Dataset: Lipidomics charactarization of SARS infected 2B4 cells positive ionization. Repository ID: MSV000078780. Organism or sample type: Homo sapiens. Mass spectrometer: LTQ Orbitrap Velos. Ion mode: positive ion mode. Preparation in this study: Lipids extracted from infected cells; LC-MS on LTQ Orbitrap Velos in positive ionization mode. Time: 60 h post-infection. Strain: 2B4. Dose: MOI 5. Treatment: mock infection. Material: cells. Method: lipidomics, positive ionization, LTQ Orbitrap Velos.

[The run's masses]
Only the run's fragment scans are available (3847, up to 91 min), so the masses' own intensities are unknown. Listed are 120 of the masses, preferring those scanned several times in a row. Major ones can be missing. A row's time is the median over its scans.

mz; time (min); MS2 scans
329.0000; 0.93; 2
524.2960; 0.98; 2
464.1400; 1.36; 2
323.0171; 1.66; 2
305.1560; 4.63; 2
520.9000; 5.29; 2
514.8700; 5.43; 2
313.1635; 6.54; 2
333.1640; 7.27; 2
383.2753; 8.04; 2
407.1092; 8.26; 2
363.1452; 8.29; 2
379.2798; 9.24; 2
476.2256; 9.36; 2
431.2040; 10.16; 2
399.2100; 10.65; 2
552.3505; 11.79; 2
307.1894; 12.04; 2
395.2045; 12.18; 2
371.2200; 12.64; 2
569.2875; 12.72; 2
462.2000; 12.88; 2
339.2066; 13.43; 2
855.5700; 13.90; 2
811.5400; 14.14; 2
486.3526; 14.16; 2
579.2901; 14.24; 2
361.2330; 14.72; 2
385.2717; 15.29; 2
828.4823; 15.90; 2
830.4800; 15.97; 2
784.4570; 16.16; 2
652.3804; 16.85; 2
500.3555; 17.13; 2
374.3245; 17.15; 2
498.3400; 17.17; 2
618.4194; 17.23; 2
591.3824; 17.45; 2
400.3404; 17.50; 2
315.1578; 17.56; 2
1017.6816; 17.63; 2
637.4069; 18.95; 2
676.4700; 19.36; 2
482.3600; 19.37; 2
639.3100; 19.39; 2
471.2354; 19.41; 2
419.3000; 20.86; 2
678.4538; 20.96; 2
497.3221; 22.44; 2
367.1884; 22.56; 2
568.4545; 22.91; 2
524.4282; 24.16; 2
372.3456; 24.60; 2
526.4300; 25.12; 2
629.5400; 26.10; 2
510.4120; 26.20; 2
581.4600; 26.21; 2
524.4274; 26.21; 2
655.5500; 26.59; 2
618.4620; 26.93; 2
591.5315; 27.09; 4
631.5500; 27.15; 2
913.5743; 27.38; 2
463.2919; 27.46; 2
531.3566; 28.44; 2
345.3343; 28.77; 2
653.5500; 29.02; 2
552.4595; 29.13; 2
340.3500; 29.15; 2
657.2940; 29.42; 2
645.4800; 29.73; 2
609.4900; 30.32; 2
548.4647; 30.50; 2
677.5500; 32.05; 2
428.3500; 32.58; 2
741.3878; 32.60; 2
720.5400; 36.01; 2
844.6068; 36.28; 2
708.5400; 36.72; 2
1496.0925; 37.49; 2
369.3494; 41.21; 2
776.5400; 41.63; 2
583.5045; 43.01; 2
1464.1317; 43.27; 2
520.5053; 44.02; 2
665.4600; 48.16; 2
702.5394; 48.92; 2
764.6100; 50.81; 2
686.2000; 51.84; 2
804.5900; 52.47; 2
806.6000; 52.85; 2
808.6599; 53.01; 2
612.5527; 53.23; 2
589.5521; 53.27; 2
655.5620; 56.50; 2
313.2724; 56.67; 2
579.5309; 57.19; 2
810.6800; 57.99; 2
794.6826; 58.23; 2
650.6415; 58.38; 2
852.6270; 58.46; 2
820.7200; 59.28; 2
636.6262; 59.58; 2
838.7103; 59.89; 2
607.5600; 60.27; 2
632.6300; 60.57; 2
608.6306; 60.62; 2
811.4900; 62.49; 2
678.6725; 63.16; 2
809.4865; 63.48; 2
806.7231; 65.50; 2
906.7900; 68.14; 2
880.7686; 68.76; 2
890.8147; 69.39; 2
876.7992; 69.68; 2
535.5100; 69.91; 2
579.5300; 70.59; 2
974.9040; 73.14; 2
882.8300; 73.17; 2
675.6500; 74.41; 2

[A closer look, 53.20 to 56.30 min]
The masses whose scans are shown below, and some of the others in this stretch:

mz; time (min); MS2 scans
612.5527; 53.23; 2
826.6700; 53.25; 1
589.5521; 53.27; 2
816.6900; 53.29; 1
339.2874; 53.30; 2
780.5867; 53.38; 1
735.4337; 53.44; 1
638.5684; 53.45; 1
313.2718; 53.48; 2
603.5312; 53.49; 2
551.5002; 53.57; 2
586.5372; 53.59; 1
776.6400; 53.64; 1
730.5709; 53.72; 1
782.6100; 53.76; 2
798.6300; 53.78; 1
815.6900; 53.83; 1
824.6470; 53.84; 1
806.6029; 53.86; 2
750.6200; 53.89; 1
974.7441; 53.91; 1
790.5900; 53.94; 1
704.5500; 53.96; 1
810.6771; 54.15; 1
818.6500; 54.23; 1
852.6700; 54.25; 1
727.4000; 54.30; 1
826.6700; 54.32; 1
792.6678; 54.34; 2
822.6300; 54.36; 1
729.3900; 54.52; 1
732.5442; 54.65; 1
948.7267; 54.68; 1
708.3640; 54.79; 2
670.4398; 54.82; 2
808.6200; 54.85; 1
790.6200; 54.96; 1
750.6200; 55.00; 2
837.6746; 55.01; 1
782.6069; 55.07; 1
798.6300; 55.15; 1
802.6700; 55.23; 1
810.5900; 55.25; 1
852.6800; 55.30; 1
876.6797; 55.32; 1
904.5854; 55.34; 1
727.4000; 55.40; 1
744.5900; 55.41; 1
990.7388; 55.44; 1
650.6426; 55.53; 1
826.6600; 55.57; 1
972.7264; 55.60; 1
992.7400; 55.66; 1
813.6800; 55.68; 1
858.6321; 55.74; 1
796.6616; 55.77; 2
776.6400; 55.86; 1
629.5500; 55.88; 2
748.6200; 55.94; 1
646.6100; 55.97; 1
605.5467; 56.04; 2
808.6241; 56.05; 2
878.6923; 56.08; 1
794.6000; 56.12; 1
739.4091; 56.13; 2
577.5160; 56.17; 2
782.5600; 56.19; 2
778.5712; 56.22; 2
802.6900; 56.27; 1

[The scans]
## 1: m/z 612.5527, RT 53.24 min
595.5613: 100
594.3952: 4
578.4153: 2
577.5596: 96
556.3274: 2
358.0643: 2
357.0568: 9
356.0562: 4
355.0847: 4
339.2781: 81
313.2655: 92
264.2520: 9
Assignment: Ion formula probably C37H74NO5+. Some main peaks are unassigned, so the spectrum may be mixed.

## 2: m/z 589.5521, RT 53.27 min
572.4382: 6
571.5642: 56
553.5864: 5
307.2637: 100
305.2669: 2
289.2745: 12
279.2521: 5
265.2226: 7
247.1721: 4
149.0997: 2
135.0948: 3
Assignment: The ion is C39H73O3+. A better scan would help confirm this.

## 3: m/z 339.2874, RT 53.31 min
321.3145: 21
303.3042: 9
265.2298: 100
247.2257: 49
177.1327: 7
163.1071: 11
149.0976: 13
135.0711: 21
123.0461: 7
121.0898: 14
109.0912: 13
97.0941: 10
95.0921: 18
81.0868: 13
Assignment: Ion formula probably C21H39O3+. Some main peaks are unassigned, so the spectrum may be mixed.

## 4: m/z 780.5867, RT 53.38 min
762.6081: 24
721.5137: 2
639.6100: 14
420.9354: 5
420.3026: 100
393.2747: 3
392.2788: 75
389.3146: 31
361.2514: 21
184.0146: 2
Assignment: Ion formula probably C45H83NO7P+.

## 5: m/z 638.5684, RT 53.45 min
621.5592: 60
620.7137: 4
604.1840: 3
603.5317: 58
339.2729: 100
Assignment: Precursor loses H2O + NH3 to 603.5317. Ion formula probably C39H76NO5+. Some main peaks are unassigned, so the spectrum may be mixed.

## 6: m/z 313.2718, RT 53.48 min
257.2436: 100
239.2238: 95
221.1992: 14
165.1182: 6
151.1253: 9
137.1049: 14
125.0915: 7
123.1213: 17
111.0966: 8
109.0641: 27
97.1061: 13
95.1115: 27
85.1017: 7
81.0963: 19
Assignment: Ion formula probably C19H37O3+. A better scan would help confirm this. Some main peaks are unassigned, so the spectrum may be mixed.

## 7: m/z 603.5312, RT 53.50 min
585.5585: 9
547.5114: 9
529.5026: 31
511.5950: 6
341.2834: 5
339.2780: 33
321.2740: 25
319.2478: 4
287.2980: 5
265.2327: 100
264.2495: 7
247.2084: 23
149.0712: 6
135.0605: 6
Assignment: Ion formula probably C39H71O4+. A better scan would help confirm this. Some main peaks are unassigned, so the spectrum may be mixed.

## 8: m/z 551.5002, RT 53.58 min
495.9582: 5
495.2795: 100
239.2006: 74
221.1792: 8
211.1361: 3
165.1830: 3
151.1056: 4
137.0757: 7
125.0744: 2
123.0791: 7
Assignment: The ion is C35H67O4+. A better scan would help confirm this.

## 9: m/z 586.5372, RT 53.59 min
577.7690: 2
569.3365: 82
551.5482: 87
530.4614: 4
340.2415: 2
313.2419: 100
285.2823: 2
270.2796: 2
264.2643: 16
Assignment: Ion formula probably C35H72NO5+. A better scan would help confirm this. Some main peaks are unassigned, so the spectrum may be mixed.

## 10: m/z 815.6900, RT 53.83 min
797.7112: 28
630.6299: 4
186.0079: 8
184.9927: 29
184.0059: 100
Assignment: Ion formula probably C51H92NO6+. What was isolated is the M+1 isotope of that ion.

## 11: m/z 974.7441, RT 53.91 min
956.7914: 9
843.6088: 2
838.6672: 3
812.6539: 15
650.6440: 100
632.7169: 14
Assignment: Precursor loses C12H20O10 to 650.6440. Probably Hex2Cer 42:1;O2, C54H103NO13, as [M+H]+.

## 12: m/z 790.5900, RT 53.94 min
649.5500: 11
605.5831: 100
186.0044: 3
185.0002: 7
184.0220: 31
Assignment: Ion formula probably C43H85NO9P+.

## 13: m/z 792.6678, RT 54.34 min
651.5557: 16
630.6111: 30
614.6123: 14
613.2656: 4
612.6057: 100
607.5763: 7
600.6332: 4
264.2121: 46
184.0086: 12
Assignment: Precursor loses C6H12O6 to 612.6057. A weak lead: HexCer 42:2;O2, C48H91NO8, [M+H-H2O]+.

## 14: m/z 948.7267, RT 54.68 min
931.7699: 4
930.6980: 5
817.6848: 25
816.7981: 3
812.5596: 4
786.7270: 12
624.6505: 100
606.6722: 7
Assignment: Ion formula probably C52H102NO13+. A better scan would help confirm this.

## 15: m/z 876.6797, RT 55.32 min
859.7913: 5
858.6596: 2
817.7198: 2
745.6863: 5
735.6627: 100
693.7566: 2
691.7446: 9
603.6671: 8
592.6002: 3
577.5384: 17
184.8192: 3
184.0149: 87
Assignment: Precursor loses C2H8NO4P to 735.6627. Ion formula probably C52H95NO7P+.

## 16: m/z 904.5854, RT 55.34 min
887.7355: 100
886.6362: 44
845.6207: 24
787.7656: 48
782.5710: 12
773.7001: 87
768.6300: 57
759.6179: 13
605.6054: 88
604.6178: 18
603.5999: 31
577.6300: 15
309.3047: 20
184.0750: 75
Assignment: Ion formula probably C47H87NO13P+.

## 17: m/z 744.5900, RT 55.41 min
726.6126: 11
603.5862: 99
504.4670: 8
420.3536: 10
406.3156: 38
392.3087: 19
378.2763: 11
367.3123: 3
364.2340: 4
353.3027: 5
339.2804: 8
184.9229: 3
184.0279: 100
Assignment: Ion formula probably C42H83NO7P+. A better scan would help confirm this.

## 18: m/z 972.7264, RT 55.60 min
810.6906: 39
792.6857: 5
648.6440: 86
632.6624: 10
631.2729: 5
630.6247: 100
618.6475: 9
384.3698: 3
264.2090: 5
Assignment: Ion formula probably C54H102NO13+. A better scan would help confirm this.

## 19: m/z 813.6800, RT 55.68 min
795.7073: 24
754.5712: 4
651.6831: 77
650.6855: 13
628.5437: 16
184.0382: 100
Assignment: Ion formula probably C47H94N2O6P+. A better scan would help confirm this.

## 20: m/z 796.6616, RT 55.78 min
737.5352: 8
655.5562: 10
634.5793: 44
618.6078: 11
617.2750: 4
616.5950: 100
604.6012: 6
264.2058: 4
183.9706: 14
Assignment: Ion formula probably C47H90NO8+.

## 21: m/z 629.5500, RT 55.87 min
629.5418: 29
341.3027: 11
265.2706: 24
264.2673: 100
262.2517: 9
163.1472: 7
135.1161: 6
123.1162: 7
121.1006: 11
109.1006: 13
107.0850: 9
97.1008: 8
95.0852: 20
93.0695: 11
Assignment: By mass alone: 121.1006 C9H13+, 109.1006 C8H13+, 107.0850 C8H11+, 95.0852 C7H11+, 93.0695 C7H9+.

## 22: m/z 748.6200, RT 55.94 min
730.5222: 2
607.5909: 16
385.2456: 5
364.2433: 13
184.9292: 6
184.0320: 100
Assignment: Ion formula probably C42H87NO7P+. A better scan would help confirm this.

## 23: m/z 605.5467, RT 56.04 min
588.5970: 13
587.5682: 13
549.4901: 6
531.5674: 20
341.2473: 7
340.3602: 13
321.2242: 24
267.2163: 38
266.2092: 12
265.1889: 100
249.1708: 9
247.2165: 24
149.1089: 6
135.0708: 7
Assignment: The ion is C39H73O4+. A better scan would help confirm this.

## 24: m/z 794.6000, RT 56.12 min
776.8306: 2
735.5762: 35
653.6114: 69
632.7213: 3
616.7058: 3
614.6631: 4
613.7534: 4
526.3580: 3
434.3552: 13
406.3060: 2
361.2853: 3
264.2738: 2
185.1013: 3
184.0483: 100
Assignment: A weak lead: PC 38:3, C46H86NO8P, [M+H-H2O]+.

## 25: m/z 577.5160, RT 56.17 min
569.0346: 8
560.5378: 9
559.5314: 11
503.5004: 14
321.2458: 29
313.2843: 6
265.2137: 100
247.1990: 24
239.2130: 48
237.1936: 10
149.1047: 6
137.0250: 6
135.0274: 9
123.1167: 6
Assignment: Ion formula probably C37H69O4+.

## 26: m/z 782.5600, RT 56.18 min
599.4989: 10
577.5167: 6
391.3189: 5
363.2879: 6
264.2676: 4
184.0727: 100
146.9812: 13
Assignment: Ion formula probably C42H82NNaO8P+.

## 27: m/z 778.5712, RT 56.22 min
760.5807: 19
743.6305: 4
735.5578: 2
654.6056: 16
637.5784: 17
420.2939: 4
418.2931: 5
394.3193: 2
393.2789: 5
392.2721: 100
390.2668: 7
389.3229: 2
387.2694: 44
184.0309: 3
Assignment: The ion is C45H81NO7P+. A better scan would help confirm this.

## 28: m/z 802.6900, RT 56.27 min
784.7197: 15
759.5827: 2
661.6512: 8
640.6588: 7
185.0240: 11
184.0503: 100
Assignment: Ion formula probably C50H92NO6+. A better scan would help confirm this.

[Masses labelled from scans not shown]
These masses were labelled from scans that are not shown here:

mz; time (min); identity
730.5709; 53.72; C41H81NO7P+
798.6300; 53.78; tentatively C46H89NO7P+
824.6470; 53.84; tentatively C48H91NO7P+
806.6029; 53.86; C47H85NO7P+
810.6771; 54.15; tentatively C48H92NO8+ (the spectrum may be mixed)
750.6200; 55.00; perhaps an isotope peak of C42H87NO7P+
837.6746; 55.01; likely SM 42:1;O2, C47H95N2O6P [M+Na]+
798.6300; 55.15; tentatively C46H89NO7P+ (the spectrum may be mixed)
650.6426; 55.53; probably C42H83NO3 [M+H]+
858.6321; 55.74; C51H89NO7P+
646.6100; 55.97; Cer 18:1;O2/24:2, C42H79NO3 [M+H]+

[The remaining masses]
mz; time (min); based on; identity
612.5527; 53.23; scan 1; tentatively C37H74NO5+ (the spectrum may be mixed)
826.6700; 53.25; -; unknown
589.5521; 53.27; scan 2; probably C39H73O3+
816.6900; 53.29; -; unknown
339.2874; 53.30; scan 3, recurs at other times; tentatively C21H39O3+ (the spectrum may be mixed) (perhaps background, or a peak's tail)
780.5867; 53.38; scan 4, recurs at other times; tentatively C45H83NO7P+ (perhaps background, or a peak's tail)
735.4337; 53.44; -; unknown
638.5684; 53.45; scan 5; tentatively C39H76NO5+ (the spectrum may be mixed)
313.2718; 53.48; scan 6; tentatively C19H37O3+ (the spectrum may be mixed)
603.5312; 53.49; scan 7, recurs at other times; tentatively C39H71O4+ (the spectrum may be mixed) (perhaps background, or a peak's tail)
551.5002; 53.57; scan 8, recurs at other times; probably C35H67O4+ (perhaps background, or a peak's tail)
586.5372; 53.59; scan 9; tentatively C35H72NO5+ (the spectrum may be mixed)
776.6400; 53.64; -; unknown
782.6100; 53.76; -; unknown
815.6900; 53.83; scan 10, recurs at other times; perhaps an isotope peak of C51H92NO6+ (perhaps background, or a peak's tail)
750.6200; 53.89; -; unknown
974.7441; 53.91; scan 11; likely Hex2Cer 42:1;O2, C54H103NO13 [M+H]+
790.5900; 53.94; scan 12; tentatively C43H85NO9P+
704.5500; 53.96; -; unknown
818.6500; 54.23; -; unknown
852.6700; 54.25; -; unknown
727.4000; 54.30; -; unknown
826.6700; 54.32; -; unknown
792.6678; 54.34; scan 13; tentatively HexCer 42:2;O2, C48H91NO8 [M+H-H2O]+
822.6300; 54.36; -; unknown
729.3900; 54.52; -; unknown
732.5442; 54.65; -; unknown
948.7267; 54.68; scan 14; tentatively C52H102NO13+
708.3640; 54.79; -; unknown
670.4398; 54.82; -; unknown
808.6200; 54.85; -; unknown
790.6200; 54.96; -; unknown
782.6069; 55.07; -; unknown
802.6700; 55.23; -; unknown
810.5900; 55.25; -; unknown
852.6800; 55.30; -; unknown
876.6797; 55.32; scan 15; tentatively C52H95NO7P+
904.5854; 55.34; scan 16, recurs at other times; tentatively C47H87NO13P+ (perhaps background, or a peak's tail)
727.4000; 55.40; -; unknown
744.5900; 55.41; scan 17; tentatively C42H83NO7P+
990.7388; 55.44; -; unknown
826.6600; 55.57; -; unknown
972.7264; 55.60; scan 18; tentatively C54H102NO13+
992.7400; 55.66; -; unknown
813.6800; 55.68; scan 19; tentatively C47H94N2O6P+
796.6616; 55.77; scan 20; tentatively C47H90NO8+
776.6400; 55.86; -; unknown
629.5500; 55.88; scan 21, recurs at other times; unknown (perhaps background, or a peak's tail)
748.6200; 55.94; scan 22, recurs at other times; tentatively C42H87NO7P+ (perhaps background, or a peak's tail)
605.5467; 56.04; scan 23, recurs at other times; probably C39H73O4+ (perhaps background, or a peak's tail)
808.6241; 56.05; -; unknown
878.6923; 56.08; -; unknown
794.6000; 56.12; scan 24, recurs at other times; tentatively PC 38:3, C46H86NO8P [M+H-H2O]+ (perhaps background, or a peak's tail)
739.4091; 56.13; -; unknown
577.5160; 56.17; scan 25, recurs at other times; tentatively C37H69O4+ (perhaps background, or a peak's tail)
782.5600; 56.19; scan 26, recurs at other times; tentatively C42H82NNaO8P+ (perhaps background, or a peak's tail)
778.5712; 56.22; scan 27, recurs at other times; probably C45H81NO7P+ (perhaps background, or a peak's tail)
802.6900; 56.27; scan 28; tentatively C50H92NO6+